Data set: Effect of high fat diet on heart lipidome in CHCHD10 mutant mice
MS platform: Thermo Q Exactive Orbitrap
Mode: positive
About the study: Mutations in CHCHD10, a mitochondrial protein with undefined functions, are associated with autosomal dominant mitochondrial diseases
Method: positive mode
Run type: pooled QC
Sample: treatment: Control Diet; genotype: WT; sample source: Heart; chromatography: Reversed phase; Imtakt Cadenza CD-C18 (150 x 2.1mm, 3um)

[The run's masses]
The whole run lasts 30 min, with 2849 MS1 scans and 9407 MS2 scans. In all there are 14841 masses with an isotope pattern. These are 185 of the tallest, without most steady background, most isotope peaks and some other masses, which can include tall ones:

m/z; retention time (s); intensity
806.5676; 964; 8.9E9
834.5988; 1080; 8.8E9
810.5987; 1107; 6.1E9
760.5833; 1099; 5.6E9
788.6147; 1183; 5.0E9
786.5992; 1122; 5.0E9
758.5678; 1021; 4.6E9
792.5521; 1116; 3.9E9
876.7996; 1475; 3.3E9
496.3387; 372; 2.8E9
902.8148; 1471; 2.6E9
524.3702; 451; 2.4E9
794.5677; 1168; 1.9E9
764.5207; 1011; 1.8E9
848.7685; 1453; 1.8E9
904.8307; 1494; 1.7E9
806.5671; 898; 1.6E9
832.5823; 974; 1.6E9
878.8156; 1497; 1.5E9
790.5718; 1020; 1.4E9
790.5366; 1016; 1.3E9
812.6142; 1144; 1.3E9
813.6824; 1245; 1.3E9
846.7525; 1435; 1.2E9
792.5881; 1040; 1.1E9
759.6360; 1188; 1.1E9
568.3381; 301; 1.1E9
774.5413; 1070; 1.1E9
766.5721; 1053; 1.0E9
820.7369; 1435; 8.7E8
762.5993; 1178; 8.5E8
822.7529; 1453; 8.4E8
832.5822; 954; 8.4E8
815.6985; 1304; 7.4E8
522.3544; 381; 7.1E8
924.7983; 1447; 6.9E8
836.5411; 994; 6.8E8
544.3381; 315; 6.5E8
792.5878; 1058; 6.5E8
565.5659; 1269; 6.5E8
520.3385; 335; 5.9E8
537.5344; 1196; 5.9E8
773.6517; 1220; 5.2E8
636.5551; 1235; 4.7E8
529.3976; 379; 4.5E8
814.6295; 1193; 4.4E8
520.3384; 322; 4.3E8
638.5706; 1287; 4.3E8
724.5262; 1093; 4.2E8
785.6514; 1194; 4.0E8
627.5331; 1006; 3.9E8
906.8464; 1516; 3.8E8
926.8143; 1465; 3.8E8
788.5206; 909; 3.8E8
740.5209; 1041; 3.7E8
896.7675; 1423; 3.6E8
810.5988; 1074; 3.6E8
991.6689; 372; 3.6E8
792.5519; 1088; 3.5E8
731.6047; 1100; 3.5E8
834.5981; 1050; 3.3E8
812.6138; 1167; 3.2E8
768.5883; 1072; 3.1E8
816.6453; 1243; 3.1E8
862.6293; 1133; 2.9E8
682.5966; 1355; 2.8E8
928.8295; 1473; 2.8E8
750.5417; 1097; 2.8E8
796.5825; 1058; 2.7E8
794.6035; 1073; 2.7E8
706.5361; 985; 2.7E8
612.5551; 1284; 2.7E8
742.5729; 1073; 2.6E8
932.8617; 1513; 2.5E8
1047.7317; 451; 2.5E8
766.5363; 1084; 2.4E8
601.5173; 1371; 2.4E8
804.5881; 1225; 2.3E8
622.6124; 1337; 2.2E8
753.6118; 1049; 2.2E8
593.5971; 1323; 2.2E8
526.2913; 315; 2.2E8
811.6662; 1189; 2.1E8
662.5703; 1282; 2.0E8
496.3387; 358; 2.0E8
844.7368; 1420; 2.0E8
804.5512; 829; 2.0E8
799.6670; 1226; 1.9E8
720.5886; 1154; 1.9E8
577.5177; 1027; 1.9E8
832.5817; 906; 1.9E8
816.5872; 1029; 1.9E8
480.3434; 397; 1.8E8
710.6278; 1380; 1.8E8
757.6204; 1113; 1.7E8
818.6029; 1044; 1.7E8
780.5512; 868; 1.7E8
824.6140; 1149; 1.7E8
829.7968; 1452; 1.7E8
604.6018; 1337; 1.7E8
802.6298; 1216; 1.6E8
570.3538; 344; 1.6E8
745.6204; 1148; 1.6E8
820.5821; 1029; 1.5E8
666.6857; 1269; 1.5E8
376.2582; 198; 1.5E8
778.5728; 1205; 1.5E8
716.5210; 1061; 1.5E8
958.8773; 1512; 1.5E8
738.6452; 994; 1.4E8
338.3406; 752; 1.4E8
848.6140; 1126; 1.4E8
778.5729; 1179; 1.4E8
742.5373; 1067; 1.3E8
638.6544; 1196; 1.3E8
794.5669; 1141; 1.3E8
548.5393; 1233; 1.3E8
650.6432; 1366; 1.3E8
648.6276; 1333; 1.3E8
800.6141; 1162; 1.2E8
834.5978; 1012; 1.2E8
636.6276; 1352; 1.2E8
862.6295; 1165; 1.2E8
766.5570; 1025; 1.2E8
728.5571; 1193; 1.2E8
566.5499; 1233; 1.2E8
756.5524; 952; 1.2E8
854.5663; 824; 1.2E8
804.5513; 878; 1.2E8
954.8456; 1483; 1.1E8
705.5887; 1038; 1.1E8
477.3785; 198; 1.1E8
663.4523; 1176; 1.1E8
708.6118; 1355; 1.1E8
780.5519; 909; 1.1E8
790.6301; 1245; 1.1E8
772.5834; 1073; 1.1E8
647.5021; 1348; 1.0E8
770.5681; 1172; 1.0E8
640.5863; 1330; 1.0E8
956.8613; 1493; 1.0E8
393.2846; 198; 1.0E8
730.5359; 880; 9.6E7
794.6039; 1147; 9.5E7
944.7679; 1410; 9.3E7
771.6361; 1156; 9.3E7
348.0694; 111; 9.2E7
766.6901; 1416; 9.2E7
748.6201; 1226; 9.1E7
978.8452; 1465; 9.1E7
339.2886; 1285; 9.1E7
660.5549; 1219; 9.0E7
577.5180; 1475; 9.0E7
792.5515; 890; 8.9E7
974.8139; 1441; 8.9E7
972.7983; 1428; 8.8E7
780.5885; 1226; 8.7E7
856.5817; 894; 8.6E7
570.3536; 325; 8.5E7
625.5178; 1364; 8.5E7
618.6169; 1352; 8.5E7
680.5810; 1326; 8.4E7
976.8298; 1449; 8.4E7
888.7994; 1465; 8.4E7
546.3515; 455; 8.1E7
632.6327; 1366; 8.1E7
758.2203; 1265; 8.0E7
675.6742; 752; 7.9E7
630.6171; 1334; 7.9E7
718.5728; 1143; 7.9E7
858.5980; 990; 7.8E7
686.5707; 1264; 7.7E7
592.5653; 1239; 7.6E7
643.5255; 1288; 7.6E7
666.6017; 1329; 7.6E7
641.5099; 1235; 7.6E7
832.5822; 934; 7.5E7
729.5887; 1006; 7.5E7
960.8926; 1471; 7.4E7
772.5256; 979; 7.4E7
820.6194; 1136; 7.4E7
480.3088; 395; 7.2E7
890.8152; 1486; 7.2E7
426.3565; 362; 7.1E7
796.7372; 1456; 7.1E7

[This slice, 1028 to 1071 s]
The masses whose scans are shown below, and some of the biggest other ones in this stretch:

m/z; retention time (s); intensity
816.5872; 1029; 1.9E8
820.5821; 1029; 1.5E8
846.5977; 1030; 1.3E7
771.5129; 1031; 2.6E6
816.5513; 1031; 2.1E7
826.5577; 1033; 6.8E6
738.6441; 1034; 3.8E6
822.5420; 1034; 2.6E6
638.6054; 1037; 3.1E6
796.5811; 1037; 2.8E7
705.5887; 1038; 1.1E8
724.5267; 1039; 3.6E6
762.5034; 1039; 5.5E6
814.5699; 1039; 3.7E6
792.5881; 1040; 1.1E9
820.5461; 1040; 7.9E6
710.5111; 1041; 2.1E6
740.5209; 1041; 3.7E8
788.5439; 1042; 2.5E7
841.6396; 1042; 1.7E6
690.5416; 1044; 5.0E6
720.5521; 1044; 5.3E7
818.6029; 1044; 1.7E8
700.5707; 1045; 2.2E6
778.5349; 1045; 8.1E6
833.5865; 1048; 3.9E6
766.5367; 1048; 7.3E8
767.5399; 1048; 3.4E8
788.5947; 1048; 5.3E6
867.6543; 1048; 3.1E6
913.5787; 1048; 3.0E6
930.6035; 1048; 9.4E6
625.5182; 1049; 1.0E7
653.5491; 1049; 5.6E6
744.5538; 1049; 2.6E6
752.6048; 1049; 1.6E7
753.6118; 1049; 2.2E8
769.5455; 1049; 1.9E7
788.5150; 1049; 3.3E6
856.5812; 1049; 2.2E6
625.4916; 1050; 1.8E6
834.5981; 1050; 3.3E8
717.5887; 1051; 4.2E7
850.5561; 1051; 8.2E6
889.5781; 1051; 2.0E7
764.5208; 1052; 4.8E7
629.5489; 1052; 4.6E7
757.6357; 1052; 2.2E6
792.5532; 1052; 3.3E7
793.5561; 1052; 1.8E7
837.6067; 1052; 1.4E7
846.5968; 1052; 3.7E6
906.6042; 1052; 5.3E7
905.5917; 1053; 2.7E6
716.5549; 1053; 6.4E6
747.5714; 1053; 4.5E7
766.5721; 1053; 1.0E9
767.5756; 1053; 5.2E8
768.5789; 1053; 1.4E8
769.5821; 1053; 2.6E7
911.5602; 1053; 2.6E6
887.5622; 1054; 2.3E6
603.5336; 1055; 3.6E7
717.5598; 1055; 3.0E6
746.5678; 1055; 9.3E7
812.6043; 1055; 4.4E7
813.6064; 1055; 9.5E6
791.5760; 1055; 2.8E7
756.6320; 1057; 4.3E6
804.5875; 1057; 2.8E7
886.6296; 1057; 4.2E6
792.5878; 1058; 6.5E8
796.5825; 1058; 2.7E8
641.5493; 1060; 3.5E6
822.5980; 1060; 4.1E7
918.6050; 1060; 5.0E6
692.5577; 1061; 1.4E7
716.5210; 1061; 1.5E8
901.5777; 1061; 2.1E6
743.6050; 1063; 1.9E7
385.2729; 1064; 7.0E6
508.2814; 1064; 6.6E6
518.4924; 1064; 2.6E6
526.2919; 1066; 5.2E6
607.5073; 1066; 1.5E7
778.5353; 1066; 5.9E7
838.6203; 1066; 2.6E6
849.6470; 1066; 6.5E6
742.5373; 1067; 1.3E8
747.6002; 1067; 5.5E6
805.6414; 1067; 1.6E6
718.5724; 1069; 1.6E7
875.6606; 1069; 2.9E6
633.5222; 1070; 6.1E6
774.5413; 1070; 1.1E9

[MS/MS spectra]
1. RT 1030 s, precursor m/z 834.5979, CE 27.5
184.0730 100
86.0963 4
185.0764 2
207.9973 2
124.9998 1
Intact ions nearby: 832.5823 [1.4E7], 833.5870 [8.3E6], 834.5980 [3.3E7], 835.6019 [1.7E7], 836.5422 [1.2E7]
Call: phosphatidylcholine; PC 40:6; C48H84NO8P; [M+H]+.
Peaks:
- 86.0963 = C5H12N+

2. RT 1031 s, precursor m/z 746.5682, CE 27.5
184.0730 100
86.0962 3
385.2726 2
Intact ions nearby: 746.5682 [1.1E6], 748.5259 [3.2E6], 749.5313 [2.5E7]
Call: Ion C41H81NO8P+, likely [M+H]+ of C41H80NO8P; structure open.

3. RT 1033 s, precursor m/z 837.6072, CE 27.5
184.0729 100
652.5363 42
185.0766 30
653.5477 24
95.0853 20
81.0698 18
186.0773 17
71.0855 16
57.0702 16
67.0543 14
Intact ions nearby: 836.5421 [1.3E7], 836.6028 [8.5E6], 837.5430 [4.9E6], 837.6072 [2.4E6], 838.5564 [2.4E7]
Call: Ion formula probably C47H86N2O8P+. This ion alone may not settle the call. The spectrum may be mixed.
Peaks:
- 57.0702 = C4H9+
- 67.0543 = C5H7+
- 71.0855 = C5H11+
- 81.0698 = C6H9+
- 95.0853 = C7H11+

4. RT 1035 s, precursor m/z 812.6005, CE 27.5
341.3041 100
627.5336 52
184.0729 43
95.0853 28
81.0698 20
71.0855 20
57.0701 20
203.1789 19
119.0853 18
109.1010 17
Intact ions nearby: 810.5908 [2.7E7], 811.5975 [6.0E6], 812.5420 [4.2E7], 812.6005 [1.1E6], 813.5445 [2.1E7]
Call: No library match. No confident formula. Fragments with one fitting formula: 119.0853 C9H11+, 109.1010 C8H13+, 95.0853 C7H11+, 81.0698 C6H9+, 71.0855 C5H11+, 57.0701 C4H9+. The spectrum may be mixed.

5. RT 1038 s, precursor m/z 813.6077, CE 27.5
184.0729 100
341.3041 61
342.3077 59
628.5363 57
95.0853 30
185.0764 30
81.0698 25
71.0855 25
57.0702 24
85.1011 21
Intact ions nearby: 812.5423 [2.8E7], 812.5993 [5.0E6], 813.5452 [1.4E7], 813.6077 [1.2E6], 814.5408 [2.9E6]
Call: Ion formula probably C45H86N2O8P+. This ion alone may not settle the call. The spectrum may be mixed.
Peaks:
- 57.0702 = C4H9+
- 71.0855 = C5H11+
- 81.0698 = C6H9+
- 85.1011 = C6H13+
- 95.0853 = C7H11+
- 341.3041 = C21H41O3+

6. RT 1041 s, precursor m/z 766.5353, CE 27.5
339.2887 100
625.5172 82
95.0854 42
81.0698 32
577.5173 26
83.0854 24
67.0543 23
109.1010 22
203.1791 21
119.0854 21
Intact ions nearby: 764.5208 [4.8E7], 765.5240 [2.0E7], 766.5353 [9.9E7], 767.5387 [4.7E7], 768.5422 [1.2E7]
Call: The ion is C43H77NO8P+.
Peaks:
- 67.0543 = C5H7+
- 81.0698 = C6H9+
- 83.0854 = C6H11+
- 95.0854 = C7H11+
- 109.1010 = C8H13+
- 119.0854 = C9H11+
- 203.1791 = C15H23+
- 339.2887 = C21H39O3+
- 577.5173 = C37H69O4+ (loss of C6H8NO4P)
- 625.5172 = C41H69O4+ (loss of C2H8NO4P)

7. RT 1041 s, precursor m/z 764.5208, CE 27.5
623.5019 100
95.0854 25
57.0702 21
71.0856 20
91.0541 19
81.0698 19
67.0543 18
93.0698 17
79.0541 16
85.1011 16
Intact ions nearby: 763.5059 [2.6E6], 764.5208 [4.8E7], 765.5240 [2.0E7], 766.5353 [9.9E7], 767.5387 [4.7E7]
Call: Fragments are those of a phosphatidylethanolamine. Mass fits PE 38:6, C43H74NO8P, as [M+H]+.
Peaks:
- 57.0702 = C4H9+
- 67.0543 = C5H7+
- 71.0856 = C5H11+
- 79.0541 = C6H7+
- 81.0698 = C6H9+
- 85.1011 = C6H13+
- 91.0541 = C7H7+
- 93.0698 = C7H9+
- 95.0854 = C7H11+
- 623.5019 = C41H67O4+ (loss of C2H8NO4P)

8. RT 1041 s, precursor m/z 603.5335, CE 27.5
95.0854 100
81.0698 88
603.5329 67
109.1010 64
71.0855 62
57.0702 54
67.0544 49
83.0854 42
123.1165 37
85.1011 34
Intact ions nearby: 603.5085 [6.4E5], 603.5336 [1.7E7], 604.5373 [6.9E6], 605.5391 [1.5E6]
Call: The ion is C39H71O4+.
Peaks:
- 57.0702 = C4H9+
- 67.0544 = C5H7+
- 71.0855 = C5H11+
- 81.0698 = C6H9+
- 83.0854 = C6H11+
- 85.1011 = C6H13+
- 95.0854 = C7H11+
- 109.1010 = C8H13+
- 123.1165 = C9H15+
- 603.5329 = C39H71O4+ (precursor)

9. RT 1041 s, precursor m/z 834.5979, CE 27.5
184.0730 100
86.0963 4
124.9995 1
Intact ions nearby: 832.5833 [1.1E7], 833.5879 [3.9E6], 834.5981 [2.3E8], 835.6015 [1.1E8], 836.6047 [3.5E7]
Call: Ion C48H85NO8P+, likely [M+H]+ of C48H84NO8P; structure open.

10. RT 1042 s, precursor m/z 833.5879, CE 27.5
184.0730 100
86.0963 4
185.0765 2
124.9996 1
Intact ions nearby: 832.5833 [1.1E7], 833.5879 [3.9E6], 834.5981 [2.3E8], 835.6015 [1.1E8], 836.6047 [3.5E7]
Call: Lipid PC 40:7 (C48H82NO8P, [M+H]+); chains and positions are not fixed. The selected precursor is its M+1 isotope peak.

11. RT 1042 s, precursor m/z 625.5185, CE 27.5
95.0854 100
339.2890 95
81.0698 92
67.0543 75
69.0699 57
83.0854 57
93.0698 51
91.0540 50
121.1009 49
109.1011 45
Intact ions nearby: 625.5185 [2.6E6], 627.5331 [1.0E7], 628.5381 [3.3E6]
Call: Elutes with scan 6, whose fragments include this mass, so it may be a piece broken off in the ion source. Going by this scan only: Ion C41H69O4+, likely [M+H-H2O]+ of C41H70O5; structure open.
Peaks:
- 67.0543 = C5H7+
- 69.0699 = C5H9+
- 81.0698 = C6H9+
- 83.0854 = C6H11+
- 91.0540 = C7H7+
- 93.0698 = C7H9+
- 95.0854 = C7H11+
- 109.1011 = C8H13+
- 121.1009 = C9H13+
- 339.2890 = C21H39O3+

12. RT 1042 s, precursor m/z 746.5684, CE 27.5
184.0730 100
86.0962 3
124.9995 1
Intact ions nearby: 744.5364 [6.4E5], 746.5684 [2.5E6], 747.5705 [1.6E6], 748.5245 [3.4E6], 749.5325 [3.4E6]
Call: Ion C41H81NO8P+, likely [M+H]+ of C41H80NO8P; structure open. Class: Glycerophospholipids.

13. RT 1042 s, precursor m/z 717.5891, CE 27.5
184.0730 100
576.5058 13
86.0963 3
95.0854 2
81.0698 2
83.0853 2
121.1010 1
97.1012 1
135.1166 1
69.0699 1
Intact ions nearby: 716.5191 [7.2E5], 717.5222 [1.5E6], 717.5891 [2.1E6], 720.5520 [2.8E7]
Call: sphingomyelin; SM 35:1;O2; C40H81N2O6P; [M+H]+.

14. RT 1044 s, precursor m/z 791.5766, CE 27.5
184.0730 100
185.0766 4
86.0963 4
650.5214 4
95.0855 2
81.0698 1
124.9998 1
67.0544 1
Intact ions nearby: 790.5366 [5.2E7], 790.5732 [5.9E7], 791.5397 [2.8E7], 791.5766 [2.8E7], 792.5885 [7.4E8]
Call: Likely the lipid PC O-38:7 (C46H80NO7P, [M+H]+). The selected precursor is its M+1 isotope peak.

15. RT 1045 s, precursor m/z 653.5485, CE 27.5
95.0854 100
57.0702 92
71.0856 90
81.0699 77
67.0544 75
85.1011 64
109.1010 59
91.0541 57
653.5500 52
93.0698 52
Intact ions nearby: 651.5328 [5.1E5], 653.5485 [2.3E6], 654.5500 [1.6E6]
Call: Ion C43H73O4+, likely [M+H-H2O]+ of C43H74O5; structure open. Class: Glycerolipids.
Peaks:
- 57.0702 = C4H9+
- 67.0544 = C5H7+
- 71.0856 = C5H11+
- 81.0699 = C6H9+
- 85.1011 = C6H13+
- 91.0541 = C7H7+
- 93.0698 = C7H9+
- 95.0854 = C7H11+
- 109.1010 = C8H13+
- 653.5500 = C43H73O4+ (precursor)

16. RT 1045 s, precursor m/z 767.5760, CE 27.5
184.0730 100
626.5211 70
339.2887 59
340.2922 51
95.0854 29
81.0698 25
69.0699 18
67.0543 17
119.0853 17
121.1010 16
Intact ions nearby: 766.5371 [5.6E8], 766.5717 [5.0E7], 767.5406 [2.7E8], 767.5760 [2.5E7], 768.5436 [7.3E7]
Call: The ion is C44H81NO7P+. The selected precursor is its M+1 isotope peak. The spectrum may be mixed.

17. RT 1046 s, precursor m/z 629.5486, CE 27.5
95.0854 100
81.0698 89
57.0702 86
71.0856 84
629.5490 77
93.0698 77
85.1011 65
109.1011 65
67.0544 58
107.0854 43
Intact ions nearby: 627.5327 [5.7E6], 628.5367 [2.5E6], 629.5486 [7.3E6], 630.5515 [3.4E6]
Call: Ion formula probably C41H73O4+.
Peaks:
- 57.0702 = C4H9+
- 67.0544 = C5H7+
- 71.0856 = C5H11+
- 81.0698 = C6H9+
- 85.1011 = C6H13+
- 93.0698 = C7H9+
- 95.0854 = C7H11+
- 107.0854 = C8H11+
- 109.1011 = C8H13+
- 629.5490 = C41H73O4+ (precursor)

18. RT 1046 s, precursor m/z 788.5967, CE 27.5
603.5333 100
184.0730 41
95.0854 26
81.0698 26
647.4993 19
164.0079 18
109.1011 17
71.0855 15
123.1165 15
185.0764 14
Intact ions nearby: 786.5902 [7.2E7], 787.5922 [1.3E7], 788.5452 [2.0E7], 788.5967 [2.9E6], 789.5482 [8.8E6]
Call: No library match. No confident formula. Fragments with one fitting formula: 123.1165 C9H15+, 109.1011 C8H13+, 95.0854 C7H11+, 81.0698 C6H9+, 71.0855 C5H11+. The spectrum may be mixed.

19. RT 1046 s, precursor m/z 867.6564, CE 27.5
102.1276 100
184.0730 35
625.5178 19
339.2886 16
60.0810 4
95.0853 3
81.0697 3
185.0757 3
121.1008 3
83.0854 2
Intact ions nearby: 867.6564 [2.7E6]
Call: Ion formula probably C49H92N2O8P+.
Structure candidates for C49H88NO8P [M+NH4]+, most likely first:
- CCCCCC=CCC=CCC=CCC=CCCCC(=O)OCC(COP(=O)(O)OCCN(C)C)OC(=O)CCCCCCCCCCCC=CCCCCCCCC, p=17%
- CCCCCC=CCC=CCC=CCC=CCCCC(=O)OC(COC(=O)CCCCCCCCCCCC=CCCCCCCCC)COP(=O)(O)OCCN(C)C, p=6%
- not listed, p=77%
Peaks:
- 102.1276 = C6H16N+
- 339.2886 = C21H39O3+

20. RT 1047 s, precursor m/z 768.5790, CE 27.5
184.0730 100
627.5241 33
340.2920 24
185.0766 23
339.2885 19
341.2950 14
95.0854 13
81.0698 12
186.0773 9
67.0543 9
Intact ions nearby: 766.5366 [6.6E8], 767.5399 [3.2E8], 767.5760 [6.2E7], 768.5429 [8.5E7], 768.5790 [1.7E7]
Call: Ion formula probably C44H81NO7P+. The selected precursor is its M+2 isotope peak. The spectrum may be mixed.

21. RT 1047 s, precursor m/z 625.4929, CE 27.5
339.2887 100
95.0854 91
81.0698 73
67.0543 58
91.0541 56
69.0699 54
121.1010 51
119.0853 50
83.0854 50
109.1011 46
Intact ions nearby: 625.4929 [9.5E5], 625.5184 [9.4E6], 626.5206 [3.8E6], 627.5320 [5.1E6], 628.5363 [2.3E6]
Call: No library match. No confident formula. Fragments with one fitting formula: 121.1010 C9H13+, 119.0853 C9H11+, 109.1011 C8H13+, 95.0854 C7H11+, 91.0541 C7H7+, 83.0854 C6H11+, 81.0698 C6H9+, 69.0699 C5H9+, 67.0543 C5H7+. The spectrum may be mixed.

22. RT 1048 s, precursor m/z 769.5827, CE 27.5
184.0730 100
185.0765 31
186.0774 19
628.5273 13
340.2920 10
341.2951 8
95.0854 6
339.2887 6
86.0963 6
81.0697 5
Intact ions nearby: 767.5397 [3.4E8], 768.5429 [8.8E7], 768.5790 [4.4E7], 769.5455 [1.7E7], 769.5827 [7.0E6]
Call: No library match. No confident formula. Fragments with one fitting formula: 95.0854 C7H11+, 86.0963 C5H12N+, 81.0697 C6H9+. The spectrum may be mixed.

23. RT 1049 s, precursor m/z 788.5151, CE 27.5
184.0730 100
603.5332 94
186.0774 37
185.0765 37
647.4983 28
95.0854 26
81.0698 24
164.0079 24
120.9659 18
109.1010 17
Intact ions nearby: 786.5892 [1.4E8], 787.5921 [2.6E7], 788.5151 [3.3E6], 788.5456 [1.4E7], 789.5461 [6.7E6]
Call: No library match. No confident formula. Fragments with one fitting formula: 109.1010 C8H13+, 95.0854 C7H11+, 81.0698 C6H9+. The spectrum may be mixed.

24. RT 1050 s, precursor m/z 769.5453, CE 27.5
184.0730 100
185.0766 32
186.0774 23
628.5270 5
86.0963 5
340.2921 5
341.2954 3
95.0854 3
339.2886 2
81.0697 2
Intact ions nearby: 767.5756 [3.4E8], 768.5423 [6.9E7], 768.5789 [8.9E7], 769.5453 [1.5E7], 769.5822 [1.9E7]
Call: Ion formula probably C42H78N2O8P+. This scan alone may not settle the call. The spectrum may be mixed.
Peaks:
- 86.0963 = C5H12N+

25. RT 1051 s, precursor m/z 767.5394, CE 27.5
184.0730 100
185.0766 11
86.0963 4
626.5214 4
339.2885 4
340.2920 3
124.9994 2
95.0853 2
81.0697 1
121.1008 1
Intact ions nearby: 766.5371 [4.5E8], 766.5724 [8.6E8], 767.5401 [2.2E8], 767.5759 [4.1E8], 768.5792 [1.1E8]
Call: The ion is C43H77NO8P+. The selected precursor is its M+1 isotope peak. The spectrum may be mixed.

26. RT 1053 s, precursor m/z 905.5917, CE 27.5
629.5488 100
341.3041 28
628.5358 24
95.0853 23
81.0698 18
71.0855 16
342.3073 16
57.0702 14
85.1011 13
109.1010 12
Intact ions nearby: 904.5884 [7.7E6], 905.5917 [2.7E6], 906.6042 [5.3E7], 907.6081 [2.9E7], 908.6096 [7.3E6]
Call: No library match. No confident formula. Fragments with one fitting formula: 109.1010 C8H13+, 95.0853 C7H11+, 85.1011 C6H13+, 81.0698 C6H9+, 71.0855 C5H11+, 57.0702 C4H9+.

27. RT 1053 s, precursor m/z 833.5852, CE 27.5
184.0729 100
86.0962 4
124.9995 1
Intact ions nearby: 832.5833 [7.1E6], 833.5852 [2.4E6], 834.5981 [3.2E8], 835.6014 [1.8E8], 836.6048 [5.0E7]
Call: Lipid PC 40:7 (C48H82NO8P, [M+H]+); chains and positions are not fixed. The selected precursor is its M+1 isotope peak.

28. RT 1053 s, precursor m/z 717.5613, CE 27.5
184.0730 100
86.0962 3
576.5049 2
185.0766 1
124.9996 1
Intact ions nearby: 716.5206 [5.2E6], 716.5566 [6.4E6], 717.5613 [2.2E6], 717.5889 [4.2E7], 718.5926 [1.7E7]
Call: Likely the lipid PC O-32:2 (C40H78NO7P, [M+H]+). The selected precursor is its M+1 isotope peak. The spectrum may be mixed.

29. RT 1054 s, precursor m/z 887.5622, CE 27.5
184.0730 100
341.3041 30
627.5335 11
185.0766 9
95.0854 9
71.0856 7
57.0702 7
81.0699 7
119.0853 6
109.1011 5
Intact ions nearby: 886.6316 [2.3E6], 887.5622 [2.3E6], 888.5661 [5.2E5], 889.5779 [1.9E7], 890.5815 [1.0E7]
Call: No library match. No confident formula. Fragments with one fitting formula: 119.0853 C9H11+, 95.0854 C7H11+, 81.0699 C6H9+, 71.0856 C5H11+, 57.0702 C4H9+.

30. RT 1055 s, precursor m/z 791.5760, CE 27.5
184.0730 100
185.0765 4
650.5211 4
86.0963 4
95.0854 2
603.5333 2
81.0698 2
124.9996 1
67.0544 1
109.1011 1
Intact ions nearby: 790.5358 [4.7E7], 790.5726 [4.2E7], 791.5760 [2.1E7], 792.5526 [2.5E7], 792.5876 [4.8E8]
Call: Likely the lipid PC O-38:7 (C46H80NO7P, [M+H]+). The selected precursor is its M+1 isotope peak.

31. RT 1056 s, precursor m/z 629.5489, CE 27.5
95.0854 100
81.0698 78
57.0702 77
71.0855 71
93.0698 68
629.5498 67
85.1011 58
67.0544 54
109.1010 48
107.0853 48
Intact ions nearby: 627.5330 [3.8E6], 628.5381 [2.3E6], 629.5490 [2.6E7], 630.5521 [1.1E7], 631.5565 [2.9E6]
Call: Ion formula probably C41H73O4+.
Peaks:
- 57.0702 = C4H9+
- 67.0544 = C5H7+
- 71.0855 = C5H11+
- 81.0698 = C6H9+
- 85.1011 = C6H13+
- 93.0698 = C7H9+
- 95.0854 = C7H11+
- 107.0853 = C8H11+
- 109.1010 = C8H13+
- 629.5498 = C41H73O4+ (precursor)

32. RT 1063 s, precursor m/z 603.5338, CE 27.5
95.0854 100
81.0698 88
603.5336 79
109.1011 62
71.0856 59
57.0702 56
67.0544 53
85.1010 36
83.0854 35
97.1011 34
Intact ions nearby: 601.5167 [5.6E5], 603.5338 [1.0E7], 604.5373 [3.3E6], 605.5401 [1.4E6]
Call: Ion C39H71O4+, likely [M+H-H2O]+ of C39H72O5; structure open. Class: Glycerolipids.
Peaks:
- 57.0702 = C4H9+
- 67.0544 = C5H7+
- 71.0856 = C5H11+
- 81.0698 = C6H9+
- 83.0854 = C6H11+
- 85.1010 = C6H13+
- 95.0854 = C7H11+
- 97.1011 = C7H13+
- 109.1011 = C8H13+
- 603.5336 = C39H71O4+ (precursor)

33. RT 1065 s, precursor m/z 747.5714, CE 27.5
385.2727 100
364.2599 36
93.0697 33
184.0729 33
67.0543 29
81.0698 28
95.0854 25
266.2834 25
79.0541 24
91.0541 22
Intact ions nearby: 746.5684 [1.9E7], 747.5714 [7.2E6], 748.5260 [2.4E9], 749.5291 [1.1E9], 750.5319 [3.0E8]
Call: Likely the lipid PC 33:1 (C41H80NO8P, [M+H]+). The selected precursor is its M+1 isotope peak.

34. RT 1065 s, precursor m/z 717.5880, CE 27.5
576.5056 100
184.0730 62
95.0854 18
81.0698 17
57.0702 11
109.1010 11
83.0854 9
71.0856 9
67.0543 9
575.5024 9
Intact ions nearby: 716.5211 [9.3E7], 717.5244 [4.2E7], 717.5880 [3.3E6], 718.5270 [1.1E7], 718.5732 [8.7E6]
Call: The ion is C40H82N2O6P+. The spectrum may be mixed.
Peaks:
- 57.0702 = C4H9+
- 67.0543 = C5H7+
- 71.0856 = C5H11+
- 81.0698 = C6H9+
- 83.0854 = C6H11+
- 95.0854 = C7H11+
- 109.1010 = C8H13+

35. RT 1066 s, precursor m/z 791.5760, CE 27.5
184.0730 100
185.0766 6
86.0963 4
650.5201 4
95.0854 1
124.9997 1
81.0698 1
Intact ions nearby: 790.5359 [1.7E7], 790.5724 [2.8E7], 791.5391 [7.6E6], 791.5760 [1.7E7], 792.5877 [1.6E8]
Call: Likely the lipid PC O-38:7 (C46H80NO7P, [M+H]+). The selected precursor is its M+1 isotope peak.

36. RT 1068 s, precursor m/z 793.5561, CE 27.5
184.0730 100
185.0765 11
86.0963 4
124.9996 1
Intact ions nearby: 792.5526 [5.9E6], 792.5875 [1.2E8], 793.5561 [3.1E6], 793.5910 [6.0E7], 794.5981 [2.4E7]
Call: Ion formula probably C45H79NO8P+. The spectrum may be mixed.

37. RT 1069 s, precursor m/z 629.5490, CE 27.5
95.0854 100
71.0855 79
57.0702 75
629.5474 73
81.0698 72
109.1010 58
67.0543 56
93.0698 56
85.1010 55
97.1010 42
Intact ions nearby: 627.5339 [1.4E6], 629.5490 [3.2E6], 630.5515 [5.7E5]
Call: Ion formula probably C41H73O4+.
Peaks:
- 57.0702 = C4H9+
- 67.0543 = C5H7+
- 71.0855 = C5H11+
- 81.0698 = C6H9+
- 85.1010 = C6H13+
- 93.0698 = C7H9+
- 95.0854 = C7H11+
- 97.1010 = C7H13+
- 109.1010 = C8H13+
- 629.5474 = C41H73O4+ (precursor)

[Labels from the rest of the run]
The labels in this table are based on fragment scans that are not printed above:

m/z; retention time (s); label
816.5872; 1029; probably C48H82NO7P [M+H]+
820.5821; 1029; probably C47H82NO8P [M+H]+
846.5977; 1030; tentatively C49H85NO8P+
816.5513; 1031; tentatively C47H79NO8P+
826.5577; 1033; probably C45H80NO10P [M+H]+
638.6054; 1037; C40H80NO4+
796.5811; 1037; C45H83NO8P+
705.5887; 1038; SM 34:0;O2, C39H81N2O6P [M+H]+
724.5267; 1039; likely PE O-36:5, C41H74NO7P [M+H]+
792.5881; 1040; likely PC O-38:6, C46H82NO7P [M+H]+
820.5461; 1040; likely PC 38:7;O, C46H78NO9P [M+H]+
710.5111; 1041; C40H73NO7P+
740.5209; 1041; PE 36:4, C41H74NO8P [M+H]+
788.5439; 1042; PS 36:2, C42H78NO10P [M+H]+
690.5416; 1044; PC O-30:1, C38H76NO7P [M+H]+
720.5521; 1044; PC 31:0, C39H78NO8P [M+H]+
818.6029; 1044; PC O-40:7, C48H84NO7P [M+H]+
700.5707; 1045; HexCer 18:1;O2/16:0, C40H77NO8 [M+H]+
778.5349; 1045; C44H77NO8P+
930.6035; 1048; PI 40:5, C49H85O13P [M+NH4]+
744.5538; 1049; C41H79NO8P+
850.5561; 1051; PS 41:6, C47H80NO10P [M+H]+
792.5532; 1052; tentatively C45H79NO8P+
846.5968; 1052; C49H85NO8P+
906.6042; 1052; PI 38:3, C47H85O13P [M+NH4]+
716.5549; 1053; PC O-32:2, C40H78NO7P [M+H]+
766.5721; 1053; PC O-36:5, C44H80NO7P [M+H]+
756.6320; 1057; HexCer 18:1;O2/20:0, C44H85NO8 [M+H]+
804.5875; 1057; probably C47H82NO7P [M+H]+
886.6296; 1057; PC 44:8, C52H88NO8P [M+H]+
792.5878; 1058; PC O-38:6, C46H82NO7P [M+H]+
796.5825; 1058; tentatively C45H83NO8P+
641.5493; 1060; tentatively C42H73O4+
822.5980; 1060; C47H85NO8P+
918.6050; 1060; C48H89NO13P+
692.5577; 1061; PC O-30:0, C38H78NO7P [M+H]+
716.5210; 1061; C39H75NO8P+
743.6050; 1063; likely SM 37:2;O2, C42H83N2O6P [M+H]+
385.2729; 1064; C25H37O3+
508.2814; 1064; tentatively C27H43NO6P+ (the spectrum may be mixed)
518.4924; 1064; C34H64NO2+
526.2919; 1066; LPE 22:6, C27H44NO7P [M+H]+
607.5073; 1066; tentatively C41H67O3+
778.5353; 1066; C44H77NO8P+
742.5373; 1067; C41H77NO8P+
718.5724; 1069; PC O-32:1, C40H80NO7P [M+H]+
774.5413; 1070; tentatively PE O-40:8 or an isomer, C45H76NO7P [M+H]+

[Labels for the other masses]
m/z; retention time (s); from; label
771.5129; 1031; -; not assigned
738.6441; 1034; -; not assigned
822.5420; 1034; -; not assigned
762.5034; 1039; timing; probably [M+Na]+ of the molecule that gives 740.5209 (PE 36:4)
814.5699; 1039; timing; probably [M+Na]+ of the molecule that gives 792.5881 (likely PC O-38:6)
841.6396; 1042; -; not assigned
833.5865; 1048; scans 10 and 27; perhaps an isotope peak of C48H83NO8P+
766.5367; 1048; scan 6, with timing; C43H77NO8P+, though it may just be [M+Na]+ of the molecule that gives 744.5538 (C41H78NO8P)
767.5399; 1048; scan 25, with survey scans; probably an isotope peak of 766.5367
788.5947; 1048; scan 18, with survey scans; probably an isotope peak of 784.5830
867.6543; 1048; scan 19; tentatively C49H92N2O8P+
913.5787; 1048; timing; probably [M+H]+ of the molecule that gives 930.6035 (PI 40:5)
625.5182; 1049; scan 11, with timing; C41H69O4+, probably an in-source fragment of the molecule that gives 766.5367 (C43H77NO8P+)
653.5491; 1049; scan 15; probably C43H74O5 [M+H-H2O]+
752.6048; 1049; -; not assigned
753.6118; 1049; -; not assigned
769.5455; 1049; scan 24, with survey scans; probably an isotope peak of 766.5367, and not the ion that its scan alone suggests
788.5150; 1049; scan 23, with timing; probably [M+2Na-H]+ of the molecule that gives 744.5538 (C41H78NO8P)
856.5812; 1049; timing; probably [M+Na]+ of the molecule that gives 834.5981 (PC 40:6)
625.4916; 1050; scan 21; not assigned
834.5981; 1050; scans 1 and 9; PC 40:6, C48H84NO8P [M+H]+
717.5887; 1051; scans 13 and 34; SM 35:1;O2, C40H81N2O6P [M+H]+
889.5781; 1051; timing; probably [M+H]+ of the molecule that gives 906.6042 (PI 38:3)
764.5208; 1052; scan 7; PE 38:6, C43H74NO8P [M+H]+
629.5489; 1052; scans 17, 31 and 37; tentatively C41H73O4+
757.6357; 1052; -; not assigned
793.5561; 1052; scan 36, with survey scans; probably an isotope peak of 792.5532
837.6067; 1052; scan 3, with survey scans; probably an isotope peak of 834.5981, and not the ion that its scan alone suggests
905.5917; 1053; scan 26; not assigned
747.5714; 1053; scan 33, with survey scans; probably an isotope peak of 746.5678
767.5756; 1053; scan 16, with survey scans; probably an isotope peak of 766.5721
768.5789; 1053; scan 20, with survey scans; probably an isotope peak of 766.5721
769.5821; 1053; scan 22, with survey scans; probably an isotope peak of 766.5721
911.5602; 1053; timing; probably [M+Na]+ of the molecule that gives 906.6042 (PI 38:3)
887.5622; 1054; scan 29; not assigned
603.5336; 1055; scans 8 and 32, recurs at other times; probably C39H72O5 [M+H-H2O]+ (perhaps background, or a peak's tail)
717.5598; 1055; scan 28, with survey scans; probably an isotope peak of 716.5549
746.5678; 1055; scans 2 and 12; probably C41H80NO8P [M+H]+
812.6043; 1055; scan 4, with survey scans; probably an isotope peak of 811.5989
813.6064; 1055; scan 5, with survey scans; probably an isotope peak of 811.5989, and not the ion that its scan alone suggests
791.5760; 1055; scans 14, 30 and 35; perhaps an isotope peak of C46H81NO7P+
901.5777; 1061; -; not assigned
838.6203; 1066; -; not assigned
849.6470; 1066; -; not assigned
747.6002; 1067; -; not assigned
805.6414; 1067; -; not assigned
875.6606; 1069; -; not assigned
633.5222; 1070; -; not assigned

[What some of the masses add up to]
- At 1040 s, 2 masses probably come from one molecule, likely PC O-38:6 (C46H82NO7P): 792.5881 [M+H]+ and 814.5699 [M+Na]+.
- At 1041 s, 2 masses probably come from one molecule, PE 36:4 (C41H74NO8P): 740.5209 [M+H]+ and 762.5034 [M+Na]+.
- At 1048 s, 2 masses probably come from one molecule, PI 40:5 (C49H85O13P): 930.6035 [M+NH4]+ and 913.5787 [M+H]+.
- At 1049 s, 2 masses probably come from one molecule, C41H78NO8P: 744.5538 [M+H]+ and 788.5150 [M+2Na-H]+.
- At 1050 s, 2 masses probably come from one molecule, PC 40:6 (C48H84NO8P): 834.5981 [M+H]+ and 856.5812 [M+Na]+.
- At 1052 s, 3 masses probably come from one molecule, PI 38:3 (C47H85O13P): 906.6042 [M+NH4]+, 889.5781 [M+H]+ and 911.5602 [M+Na]+.